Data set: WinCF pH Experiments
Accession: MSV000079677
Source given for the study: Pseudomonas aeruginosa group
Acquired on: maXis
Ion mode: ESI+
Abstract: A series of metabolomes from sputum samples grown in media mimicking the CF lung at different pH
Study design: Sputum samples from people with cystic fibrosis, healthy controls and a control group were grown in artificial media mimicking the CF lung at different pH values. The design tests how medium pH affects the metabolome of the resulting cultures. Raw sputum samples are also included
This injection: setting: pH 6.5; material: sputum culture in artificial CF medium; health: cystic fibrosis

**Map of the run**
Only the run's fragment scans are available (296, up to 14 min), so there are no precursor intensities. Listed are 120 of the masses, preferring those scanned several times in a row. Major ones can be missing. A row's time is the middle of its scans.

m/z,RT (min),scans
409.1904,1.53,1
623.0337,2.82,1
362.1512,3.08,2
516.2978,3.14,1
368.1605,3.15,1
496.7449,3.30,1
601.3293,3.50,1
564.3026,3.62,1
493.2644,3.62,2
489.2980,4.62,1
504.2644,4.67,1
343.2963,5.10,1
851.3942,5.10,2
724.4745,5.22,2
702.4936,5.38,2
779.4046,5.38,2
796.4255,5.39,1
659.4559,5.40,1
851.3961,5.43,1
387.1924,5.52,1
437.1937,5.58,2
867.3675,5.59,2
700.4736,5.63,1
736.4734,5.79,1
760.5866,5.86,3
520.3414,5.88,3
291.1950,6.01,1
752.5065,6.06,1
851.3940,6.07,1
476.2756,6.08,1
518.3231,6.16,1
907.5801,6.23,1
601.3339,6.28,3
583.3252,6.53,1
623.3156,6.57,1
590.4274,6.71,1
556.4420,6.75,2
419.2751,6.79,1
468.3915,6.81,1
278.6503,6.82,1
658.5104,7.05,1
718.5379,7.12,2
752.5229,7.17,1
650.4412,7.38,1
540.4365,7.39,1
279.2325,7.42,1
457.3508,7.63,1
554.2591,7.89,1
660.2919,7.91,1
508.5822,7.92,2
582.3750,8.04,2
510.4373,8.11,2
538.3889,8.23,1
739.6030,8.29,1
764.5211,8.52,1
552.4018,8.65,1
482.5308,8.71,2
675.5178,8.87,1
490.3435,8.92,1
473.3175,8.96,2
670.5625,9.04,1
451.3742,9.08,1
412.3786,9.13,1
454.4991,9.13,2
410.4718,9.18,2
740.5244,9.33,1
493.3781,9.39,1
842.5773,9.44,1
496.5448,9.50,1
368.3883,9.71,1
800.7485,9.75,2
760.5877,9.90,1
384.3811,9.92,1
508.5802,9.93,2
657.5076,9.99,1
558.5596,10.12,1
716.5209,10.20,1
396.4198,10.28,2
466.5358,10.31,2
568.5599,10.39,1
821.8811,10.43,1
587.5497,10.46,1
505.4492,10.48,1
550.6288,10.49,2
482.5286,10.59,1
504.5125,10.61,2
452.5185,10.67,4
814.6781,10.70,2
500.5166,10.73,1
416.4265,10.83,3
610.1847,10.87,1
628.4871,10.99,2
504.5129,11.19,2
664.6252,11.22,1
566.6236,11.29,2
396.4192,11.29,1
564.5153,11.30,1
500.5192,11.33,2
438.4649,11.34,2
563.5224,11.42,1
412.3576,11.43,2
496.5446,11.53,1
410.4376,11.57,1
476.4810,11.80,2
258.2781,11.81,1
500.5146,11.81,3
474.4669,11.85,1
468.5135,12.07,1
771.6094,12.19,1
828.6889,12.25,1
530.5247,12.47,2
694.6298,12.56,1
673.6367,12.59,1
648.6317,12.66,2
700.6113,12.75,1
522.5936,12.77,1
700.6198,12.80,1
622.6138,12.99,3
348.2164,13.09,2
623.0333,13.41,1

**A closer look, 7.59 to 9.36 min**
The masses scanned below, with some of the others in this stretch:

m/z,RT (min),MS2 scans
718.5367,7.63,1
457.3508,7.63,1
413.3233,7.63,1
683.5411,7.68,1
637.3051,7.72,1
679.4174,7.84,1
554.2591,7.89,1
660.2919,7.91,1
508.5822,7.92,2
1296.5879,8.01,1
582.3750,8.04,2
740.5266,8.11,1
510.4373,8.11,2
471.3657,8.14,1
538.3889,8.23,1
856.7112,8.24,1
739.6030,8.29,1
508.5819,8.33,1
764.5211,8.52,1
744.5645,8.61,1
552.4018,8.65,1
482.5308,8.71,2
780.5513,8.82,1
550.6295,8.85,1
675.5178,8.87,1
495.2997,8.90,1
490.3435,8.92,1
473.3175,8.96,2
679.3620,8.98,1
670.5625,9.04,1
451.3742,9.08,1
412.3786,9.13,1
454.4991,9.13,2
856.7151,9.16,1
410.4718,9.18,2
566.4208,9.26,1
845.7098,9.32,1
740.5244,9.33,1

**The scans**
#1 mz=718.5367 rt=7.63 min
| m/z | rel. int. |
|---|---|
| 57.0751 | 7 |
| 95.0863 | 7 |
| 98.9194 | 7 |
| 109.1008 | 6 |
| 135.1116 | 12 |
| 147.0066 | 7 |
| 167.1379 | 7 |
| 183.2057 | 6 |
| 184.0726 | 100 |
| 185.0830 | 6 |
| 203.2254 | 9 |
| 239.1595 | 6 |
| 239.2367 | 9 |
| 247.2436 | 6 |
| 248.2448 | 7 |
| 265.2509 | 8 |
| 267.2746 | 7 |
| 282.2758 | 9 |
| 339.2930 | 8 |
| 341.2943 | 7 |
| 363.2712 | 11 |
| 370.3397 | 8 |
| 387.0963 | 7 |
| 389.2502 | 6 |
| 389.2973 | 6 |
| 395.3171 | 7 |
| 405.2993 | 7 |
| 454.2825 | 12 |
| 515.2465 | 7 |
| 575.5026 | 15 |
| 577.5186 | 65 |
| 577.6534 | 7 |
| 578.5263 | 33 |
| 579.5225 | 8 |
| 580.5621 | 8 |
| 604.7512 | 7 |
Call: The ion is C39H77NO8P+. Likely class: Glycerophospholipids.
Peaks: 95.0863 = C7H11+; 109.1008 = C8H13+; 184.0726 = C5H15NO4P+; 239.2367 = C16H31O+; 265.2509 = C18H33O+; 395.3171 = C24H43O4+; 575.5026 = C37H67O4+; 577.5186 = C37H69O4+ (loss of C2H8NO4P); 578.5263 = C33H73NO4P+ (loss of C6H4O4); 580.5621 = C37H74NO3+ (loss of C2H3O5P)

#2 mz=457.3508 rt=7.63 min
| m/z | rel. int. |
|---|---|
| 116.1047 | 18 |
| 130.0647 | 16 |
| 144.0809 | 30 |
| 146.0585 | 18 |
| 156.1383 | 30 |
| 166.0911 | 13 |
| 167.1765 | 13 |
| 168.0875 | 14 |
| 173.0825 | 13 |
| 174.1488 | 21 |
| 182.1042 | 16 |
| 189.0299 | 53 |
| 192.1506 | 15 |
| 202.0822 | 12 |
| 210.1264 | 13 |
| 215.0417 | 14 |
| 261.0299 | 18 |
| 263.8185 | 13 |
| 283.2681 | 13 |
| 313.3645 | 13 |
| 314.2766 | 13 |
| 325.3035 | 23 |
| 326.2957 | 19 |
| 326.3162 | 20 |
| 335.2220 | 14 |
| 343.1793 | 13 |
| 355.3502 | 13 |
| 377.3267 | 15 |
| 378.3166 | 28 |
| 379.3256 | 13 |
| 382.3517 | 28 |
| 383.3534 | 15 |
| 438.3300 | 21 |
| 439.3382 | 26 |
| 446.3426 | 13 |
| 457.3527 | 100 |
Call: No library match. Formula: undetermined. Neutral losses: H2O to 439.3382. By mass alone: 144.0809 C10H10N+, 130.0647 C9H8N+.

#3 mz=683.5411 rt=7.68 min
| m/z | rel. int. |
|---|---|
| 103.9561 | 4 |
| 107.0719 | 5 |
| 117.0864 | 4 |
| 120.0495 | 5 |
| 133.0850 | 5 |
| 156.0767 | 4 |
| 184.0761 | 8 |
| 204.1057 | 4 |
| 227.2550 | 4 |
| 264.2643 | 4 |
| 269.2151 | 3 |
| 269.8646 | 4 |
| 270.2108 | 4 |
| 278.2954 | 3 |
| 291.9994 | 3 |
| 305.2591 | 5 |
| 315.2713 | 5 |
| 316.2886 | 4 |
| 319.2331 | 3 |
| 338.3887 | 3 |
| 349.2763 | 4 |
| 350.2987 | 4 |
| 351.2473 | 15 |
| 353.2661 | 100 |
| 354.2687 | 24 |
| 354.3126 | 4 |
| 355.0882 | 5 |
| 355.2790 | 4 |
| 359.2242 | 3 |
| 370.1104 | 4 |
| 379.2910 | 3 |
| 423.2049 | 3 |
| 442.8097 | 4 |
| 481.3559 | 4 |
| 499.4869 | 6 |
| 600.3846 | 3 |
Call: Tentative composition C38H76NaO8+. This scan alone may not settle the call.

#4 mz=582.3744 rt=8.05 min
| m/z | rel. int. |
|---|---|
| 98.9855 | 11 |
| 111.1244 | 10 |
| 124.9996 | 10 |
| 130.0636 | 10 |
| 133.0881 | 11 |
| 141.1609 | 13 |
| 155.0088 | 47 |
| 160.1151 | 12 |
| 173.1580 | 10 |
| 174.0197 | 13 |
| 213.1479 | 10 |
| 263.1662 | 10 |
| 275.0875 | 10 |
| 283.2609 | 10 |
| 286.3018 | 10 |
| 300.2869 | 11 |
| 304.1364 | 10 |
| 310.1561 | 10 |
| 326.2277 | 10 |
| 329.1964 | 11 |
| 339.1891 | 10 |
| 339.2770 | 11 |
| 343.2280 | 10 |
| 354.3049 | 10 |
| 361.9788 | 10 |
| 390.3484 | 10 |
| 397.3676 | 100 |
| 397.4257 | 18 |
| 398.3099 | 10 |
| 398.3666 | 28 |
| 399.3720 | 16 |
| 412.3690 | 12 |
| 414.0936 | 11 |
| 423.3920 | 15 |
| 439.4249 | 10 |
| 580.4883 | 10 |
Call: Tentative composition C28H57NO9P+. This scan alone may not settle the call.
Peaks: 124.9996 = C2H6O4P+; 133.0881 = C9H11N+•; 213.1479 = C12H21O3+; 275.0875 = C8H20O8P+; 310.1561 = C16H25NO3P+; 329.1964 = C17H29O6+; 397.3676 = C25H49O3+ (loss of C3H8NO6P)

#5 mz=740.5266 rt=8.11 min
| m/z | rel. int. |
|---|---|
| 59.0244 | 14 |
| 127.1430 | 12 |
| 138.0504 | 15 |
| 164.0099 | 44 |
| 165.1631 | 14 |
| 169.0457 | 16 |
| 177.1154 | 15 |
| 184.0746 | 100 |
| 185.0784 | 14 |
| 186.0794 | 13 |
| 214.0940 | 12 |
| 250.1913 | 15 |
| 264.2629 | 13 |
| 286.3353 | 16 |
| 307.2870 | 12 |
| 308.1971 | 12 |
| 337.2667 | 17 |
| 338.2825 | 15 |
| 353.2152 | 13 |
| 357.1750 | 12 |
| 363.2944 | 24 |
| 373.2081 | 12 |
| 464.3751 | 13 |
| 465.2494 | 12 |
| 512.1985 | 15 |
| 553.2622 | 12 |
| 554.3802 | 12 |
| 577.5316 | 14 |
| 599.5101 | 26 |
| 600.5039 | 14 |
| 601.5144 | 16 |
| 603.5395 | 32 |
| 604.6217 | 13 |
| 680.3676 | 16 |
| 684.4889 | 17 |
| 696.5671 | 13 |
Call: Tentative composition C41H75NO8P+. This scan alone may not settle the call.
Peaks: 164.0099 = C4H7NO4P+; 165.1631 = C12H21+; 177.1154 = C11H15NO+•; 184.0746 = C12H10NO+; 308.1971 = C14H31NO4P+; 464.3751 = C28H50NO4+; 554.3802 = C27H57NO8P+ (loss of C14H18); 601.5144 = C39H69O4+ (loss of C2H6NO4P)

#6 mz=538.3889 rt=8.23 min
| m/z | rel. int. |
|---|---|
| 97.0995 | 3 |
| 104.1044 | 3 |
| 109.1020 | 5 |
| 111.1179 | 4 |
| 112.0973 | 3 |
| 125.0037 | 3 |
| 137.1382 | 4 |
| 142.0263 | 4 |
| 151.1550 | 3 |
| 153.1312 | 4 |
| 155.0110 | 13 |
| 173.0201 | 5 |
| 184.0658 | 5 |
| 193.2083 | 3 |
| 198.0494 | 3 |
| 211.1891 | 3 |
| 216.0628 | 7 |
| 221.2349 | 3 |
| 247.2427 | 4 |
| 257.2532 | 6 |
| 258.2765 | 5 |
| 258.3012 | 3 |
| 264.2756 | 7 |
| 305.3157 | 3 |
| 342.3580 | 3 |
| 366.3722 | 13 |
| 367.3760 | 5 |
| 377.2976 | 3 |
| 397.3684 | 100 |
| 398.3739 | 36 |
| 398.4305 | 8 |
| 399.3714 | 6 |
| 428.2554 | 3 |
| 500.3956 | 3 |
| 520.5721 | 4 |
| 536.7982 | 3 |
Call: [M+H]+ of LPE 22:0, C27H56NO7P (rule-based lipid annotation). Branching and the place of the chain on the backbone are not determined.
Peaks: 109.1020 = C8H13+; 155.0110 = C3H8O5P+; 173.0201 = C3H10O6P+; 216.0628 = C5H15NO6P+; 366.3722 = C24H48NO+ (loss of C3H9O6P); 397.3684 = C25H49O3+ (loss of C2H8NO4P)

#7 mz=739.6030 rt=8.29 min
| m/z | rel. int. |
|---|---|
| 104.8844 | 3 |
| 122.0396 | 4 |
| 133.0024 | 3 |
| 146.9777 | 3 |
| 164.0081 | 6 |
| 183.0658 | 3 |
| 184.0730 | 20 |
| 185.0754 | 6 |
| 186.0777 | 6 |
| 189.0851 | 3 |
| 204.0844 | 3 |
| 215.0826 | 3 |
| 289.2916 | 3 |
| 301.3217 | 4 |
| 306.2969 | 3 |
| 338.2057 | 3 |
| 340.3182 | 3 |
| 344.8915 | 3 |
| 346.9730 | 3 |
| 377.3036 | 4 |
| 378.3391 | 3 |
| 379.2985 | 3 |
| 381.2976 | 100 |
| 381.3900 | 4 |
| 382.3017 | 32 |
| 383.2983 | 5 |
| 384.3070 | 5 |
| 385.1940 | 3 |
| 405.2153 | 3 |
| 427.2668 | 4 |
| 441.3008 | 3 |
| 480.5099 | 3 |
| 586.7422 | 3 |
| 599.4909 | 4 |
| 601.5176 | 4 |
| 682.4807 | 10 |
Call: Tentative composition C42H84NaO8+. This scan alone may not settle the call.
Peaks: 599.4909 = C35H67O7+

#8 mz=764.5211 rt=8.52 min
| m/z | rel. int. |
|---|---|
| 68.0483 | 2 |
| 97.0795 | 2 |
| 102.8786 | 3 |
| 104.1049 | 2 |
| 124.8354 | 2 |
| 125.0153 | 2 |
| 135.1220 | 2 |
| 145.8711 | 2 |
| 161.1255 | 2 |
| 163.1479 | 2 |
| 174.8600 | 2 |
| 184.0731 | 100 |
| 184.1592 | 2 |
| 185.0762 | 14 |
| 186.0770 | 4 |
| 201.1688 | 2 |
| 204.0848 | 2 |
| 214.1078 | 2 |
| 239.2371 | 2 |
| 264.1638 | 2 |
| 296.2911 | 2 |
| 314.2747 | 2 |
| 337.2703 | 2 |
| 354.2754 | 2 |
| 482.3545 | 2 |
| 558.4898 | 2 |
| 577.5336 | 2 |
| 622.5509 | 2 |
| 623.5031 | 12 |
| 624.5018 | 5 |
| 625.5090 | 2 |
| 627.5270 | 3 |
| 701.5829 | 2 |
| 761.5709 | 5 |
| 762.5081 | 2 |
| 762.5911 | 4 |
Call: The ion is C43H75NO8P+. Likely class: Glycerophospholipids.
Peaks: 184.0731 = C5H15NO4P+; 623.5031 = C41H67O4+ (loss of C2H8NO4P)

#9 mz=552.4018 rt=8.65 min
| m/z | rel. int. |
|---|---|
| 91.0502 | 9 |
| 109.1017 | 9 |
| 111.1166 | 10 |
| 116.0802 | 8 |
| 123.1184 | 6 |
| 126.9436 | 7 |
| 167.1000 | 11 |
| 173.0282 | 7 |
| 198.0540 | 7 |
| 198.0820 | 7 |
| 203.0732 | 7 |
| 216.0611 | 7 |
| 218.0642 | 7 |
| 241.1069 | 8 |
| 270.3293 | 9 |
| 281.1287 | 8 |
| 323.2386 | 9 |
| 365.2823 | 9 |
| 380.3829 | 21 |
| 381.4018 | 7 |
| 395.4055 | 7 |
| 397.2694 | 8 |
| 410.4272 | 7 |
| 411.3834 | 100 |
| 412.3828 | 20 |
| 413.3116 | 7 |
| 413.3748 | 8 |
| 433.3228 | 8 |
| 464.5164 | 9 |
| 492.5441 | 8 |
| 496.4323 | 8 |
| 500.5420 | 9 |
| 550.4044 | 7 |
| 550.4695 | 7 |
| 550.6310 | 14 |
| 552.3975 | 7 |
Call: lysophosphatidylethanolamine; LPE 23:0; C28H58NO7P; [M+H]+. Branching and the place of the chain on the backbone are not determined.
Peaks: 109.1017 = C8H13+; 111.1166 = C8H15+; 281.1287 = C15H22O3P+; 365.2823 = C19H42O4P+ (loss of C9H17NO3); 397.2694 = C19H42O6P+ (loss of C9H17NO); 411.3834 = C26H51O3+ (loss of C2H8NO4P); 552.3975 = C28H59NO7P+ (precursor)

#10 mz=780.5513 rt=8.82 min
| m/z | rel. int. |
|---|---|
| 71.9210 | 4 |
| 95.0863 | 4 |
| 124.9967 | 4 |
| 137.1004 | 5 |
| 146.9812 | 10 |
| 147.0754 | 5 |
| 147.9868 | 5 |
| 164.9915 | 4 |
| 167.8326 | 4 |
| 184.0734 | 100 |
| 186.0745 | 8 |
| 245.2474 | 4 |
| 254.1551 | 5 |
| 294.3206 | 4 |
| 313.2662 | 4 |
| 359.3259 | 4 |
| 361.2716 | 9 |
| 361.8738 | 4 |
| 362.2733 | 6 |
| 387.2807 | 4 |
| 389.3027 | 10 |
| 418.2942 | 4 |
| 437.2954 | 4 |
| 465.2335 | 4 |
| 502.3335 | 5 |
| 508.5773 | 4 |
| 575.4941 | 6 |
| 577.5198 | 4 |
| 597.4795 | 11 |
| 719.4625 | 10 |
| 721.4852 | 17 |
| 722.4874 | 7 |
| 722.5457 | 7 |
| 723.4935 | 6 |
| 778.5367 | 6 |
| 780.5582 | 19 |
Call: Ion C44H79NO8P+, likely [M+H]+ of C44H78NO8P; structure open. Likely class: Glycerophospholipids.
Peaks: 184.0734 = C5H15NO4P+; 245.2474 = C15H33O2+; 254.1551 = C17H20NO+; 361.2716 = C23H37O3+; 389.3027 = C25H41O3+; 418.2942 = C25H40NO4+; 577.5198 = C37H69O4+; 722.5457 = C42H77NO6P+ (loss of C2H2O2); 723.4935 = C41H72O8P+ (loss of C3H7N); 780.5582 = C44H79NO8P+ (precursor)

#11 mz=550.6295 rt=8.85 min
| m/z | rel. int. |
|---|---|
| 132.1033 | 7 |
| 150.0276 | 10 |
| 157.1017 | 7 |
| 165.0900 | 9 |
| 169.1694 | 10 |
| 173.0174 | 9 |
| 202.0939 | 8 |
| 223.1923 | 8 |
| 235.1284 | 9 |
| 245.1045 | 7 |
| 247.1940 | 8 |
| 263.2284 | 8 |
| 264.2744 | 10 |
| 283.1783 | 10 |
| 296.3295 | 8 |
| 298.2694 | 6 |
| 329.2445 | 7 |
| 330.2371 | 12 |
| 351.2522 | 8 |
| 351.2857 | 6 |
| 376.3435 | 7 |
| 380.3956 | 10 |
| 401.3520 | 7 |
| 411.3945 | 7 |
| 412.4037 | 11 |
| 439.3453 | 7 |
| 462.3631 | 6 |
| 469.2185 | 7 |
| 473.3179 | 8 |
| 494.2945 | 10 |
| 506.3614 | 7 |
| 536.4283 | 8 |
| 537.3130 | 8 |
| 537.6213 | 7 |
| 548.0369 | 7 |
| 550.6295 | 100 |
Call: Tentative composition C38H80N+.

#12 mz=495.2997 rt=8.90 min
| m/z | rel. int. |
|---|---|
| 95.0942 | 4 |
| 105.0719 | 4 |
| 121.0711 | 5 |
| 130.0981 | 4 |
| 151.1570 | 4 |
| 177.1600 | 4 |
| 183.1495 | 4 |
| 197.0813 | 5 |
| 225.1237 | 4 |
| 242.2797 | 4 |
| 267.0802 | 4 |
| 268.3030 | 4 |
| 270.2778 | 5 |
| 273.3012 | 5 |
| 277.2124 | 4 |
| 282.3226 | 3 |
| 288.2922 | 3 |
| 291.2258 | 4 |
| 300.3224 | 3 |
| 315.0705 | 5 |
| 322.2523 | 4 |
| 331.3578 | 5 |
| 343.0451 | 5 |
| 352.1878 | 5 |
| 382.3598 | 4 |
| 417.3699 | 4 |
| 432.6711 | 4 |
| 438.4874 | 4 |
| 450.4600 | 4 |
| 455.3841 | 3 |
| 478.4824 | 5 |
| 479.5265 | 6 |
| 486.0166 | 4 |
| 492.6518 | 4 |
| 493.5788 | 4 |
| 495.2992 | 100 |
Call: Tentative composition C29H45NaO3P+. Another ion of the same compound would help confirm this.

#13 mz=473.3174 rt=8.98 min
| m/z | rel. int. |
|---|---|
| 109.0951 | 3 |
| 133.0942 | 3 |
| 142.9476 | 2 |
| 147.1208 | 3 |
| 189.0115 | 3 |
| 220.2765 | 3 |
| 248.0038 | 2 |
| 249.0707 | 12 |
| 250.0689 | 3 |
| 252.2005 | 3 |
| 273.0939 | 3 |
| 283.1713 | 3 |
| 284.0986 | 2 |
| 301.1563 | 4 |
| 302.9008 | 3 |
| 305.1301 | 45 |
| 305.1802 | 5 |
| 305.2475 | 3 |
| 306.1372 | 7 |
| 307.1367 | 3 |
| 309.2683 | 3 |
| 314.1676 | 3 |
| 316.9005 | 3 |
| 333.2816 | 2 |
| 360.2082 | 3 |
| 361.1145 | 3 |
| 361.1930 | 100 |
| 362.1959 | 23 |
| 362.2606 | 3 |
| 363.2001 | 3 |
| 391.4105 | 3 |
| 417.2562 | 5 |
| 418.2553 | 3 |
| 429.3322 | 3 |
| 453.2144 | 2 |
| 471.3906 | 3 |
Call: Ion C29H46O3P+, likely [M+H]+ of C29H45O3P; structure open.
Peaks: 305.1301 = C17H22O3P+ (loss of C12H24); 361.1930 = C21H30O3P+ (loss of C8H16); 417.2562 = C25H38O3P+ (loss of C4H8)
Structure candidates for C29H45O3P [M+H]+, most likely first: bis(2,4-ditert-butylphenyl) methyl phosphite, COP(Oc1ccc(C(C)(C)C)cc1C(C)(C)C)Oc1ccc(C(C)(C)C)cc1C(C)(C)C: 0.29; CC(C)(C)c1ccc(OP(C)(=O)Oc2ccc(C(C)(C)C)cc2C(C)(C)C)c(C(C)(C)C)c1: 0.09; Cc1cc(C(C)(C)C)c(OP(O)Oc2ccc(C(C)(C)C)cc2C(C)(C)C)c(C(C)(C)C)c1: 0.04; something else: 0.58

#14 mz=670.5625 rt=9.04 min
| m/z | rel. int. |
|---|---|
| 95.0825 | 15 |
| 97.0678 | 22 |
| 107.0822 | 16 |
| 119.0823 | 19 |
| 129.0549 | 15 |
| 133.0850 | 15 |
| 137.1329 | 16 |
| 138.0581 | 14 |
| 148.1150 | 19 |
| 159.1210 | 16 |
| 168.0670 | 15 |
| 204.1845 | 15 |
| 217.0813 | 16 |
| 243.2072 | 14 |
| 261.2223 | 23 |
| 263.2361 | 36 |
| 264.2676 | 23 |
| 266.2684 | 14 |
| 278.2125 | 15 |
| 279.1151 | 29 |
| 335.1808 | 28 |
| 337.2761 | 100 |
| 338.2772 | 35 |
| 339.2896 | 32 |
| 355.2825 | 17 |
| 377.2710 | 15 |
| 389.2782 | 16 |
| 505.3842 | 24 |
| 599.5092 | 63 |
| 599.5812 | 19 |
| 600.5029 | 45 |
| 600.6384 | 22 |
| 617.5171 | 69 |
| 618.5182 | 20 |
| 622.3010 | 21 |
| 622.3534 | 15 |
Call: Tentative composition C39H76NO7+.

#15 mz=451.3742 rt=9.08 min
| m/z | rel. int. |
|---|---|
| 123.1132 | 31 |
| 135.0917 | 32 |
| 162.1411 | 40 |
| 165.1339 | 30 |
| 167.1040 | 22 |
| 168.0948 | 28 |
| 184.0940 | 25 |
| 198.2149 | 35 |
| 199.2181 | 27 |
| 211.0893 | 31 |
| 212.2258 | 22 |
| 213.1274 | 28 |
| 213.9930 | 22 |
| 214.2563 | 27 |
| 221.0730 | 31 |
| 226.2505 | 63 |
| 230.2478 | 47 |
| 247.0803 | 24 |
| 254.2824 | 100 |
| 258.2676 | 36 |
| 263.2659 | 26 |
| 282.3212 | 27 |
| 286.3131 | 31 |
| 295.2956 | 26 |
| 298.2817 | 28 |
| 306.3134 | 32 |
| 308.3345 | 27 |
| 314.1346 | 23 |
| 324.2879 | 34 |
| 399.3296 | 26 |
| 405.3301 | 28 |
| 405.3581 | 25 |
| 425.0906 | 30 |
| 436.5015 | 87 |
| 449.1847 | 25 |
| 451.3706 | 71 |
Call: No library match. Formula: undetermined. Neutral losses: C2H6O to 405.3301. By mass alone: 135.0917 C8H11N2+.

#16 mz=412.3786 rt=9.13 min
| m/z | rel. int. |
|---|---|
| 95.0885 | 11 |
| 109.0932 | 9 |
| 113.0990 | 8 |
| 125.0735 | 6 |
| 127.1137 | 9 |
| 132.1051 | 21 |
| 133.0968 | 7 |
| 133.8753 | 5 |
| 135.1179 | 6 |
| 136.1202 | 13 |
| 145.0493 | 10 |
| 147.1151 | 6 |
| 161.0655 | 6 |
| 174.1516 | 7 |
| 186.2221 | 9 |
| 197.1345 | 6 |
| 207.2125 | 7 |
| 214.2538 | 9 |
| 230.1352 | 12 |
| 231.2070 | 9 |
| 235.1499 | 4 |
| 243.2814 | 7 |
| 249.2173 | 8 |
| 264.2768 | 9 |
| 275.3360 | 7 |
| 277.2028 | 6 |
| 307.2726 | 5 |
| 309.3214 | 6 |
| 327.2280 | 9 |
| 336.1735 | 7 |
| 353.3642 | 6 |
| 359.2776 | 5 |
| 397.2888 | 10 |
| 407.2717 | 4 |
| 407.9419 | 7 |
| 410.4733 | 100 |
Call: Tentative composition C25H50NO3+. Some main peaks are unassigned, so the spectrum may be mixed.

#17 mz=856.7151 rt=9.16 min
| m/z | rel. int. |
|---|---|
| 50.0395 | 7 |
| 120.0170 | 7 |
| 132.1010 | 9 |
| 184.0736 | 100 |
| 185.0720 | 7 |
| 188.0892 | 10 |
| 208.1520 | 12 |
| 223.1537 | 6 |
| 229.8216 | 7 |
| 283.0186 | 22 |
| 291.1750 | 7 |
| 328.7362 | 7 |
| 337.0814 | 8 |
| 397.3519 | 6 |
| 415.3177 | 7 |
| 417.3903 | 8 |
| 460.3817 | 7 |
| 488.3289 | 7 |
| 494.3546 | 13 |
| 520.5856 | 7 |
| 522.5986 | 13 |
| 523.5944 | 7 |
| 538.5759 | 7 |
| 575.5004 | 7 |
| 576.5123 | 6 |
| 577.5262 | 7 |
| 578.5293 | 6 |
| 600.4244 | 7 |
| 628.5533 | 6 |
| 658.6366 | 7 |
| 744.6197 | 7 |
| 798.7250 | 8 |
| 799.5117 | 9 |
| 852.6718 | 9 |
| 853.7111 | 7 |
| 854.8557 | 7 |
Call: ether phosphatidylcholine; PC O-42:2; C50H98NO7P; [M+H]+. Sum composition; the individual chains are not resolved.
Peaks: 132.1010 = C6H14NO2+; 184.0736 = C5H15NO4P+; 291.1750 = C21H23O+; 415.3177 = C27H43O3+; 522.5986 = C36H76N+; 575.5004 = C37H67O4+; 576.5123 = C33H71NO4P+; 578.5293 = C33H73NO4P+

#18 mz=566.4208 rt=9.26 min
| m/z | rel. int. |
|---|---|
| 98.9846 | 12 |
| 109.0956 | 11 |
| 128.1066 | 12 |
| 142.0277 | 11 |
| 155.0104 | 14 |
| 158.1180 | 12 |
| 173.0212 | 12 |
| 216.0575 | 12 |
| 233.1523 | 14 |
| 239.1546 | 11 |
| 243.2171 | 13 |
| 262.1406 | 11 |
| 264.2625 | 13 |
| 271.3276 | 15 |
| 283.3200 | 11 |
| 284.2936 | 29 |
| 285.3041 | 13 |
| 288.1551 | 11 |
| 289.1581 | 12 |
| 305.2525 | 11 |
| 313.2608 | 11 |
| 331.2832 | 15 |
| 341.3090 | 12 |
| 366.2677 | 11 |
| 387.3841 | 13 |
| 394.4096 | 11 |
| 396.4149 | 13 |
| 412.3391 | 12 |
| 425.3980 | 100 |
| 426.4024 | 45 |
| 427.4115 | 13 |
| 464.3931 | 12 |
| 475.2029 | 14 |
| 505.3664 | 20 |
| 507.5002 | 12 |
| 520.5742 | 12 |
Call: LPE 24:0, C29H60NO7P, [M+H]+; lysophosphatidylethanolamine by its class-specific fragments.
Peaks: 98.9846 = H4O4P+; 128.1066 = C7H14NO+; 155.0104 = C3H8O5P+; 158.1180 = C8H16NO2+; 173.0212 = C3H10O6P+; 233.1523 = C15H21O2+; 284.2936 = C18H38NO+; 288.1551 = C10H27NO6P+; 331.2832 = C19H39O4+; 387.3841 = C24H51O3+ (loss of C5H10NO4P); 412.3391 = C24H46NO4+; 425.3980 = C27H53O3+ (loss of C2H8NO4P); 427.4115 = C27H55O3+ (loss of C2H6NO4P); 505.3664 = C27H54O6P+ (loss of C2H7NO)

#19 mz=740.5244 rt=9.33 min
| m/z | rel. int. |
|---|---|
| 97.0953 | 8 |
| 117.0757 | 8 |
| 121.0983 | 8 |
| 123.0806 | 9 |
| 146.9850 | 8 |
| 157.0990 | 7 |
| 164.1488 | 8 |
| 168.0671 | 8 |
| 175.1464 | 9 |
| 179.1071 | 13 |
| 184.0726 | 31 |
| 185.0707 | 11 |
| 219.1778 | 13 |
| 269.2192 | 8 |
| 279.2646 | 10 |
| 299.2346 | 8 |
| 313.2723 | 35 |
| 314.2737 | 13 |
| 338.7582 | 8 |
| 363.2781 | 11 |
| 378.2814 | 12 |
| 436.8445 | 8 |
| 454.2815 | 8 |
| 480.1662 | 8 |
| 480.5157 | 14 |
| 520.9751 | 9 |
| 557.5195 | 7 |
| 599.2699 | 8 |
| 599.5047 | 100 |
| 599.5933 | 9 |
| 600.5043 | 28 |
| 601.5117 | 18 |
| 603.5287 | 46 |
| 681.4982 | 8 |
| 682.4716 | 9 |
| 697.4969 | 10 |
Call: The ion is C41H75NO8P+. Likely class: Glycerophospholipids.
Peaks: 123.0806 = C8H11O+; 146.9850 = C4H4O4P+; 179.1071 = C11H15O2+; 184.0726 = C5H15NO4P+; 299.2346 = C21H31O+; 313.2723 = C19H37O3+; 363.2781 = C22H37NO3+•; 480.5157 = C32H66NO+; 599.5047 = C39H67O4+ (loss of C2H8NO4P)

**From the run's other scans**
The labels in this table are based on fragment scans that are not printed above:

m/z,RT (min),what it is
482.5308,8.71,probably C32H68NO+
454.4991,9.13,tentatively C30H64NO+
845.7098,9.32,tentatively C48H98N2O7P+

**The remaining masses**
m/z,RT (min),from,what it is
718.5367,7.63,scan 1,C39H77NO8P+
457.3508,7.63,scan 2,unassigned
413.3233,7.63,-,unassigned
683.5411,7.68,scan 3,tentatively C38H76NaO8+
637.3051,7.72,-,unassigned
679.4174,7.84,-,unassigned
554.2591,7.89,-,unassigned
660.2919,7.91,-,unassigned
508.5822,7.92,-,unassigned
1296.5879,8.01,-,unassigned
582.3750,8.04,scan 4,tentatively C28H57NO9P+
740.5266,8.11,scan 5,tentatively C41H75NO8P+
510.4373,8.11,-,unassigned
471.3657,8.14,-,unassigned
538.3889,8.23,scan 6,"LPE 22:0, C27H56NO7P [M+H]+"
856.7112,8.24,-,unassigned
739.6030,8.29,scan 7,tentatively C42H84NaO8+
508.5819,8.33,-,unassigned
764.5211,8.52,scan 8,C43H75NO8P+
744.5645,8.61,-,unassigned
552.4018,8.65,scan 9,"LPE 23:0, C28H58NO7P [M+H]+"
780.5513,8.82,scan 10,probably C44H78NO8P [M+H]+
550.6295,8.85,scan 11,tentatively C38H80N+
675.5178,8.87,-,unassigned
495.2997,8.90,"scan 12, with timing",probably [M+Na]+ of the molecule that gives 473.3175 (C29H45O3P)
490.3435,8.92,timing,probably [M+NH4]+ of the molecule that gives 473.3175 (C29H45O3P)
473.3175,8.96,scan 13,probably C29H45O3P [M+H]+
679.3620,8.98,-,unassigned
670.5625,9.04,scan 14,tentatively C39H76NO7+
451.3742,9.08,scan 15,unassigned
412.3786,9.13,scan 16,tentatively C25H50NO3+ (the spectrum may be mixed)
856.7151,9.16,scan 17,"PC O-42:2, C50H98NO7P [M+H]+"
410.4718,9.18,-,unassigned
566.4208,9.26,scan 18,"LPE 24:0, C29H60NO7P [M+H]+"
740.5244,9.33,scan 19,C41H75NO8P+

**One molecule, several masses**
- At 8.96 min, 3 masses probably come from one molecule, C29H45O3P: 473.3175 [M+H]+, 495.2997 [M+Na]+ and 490.3435 [M+NH4]+.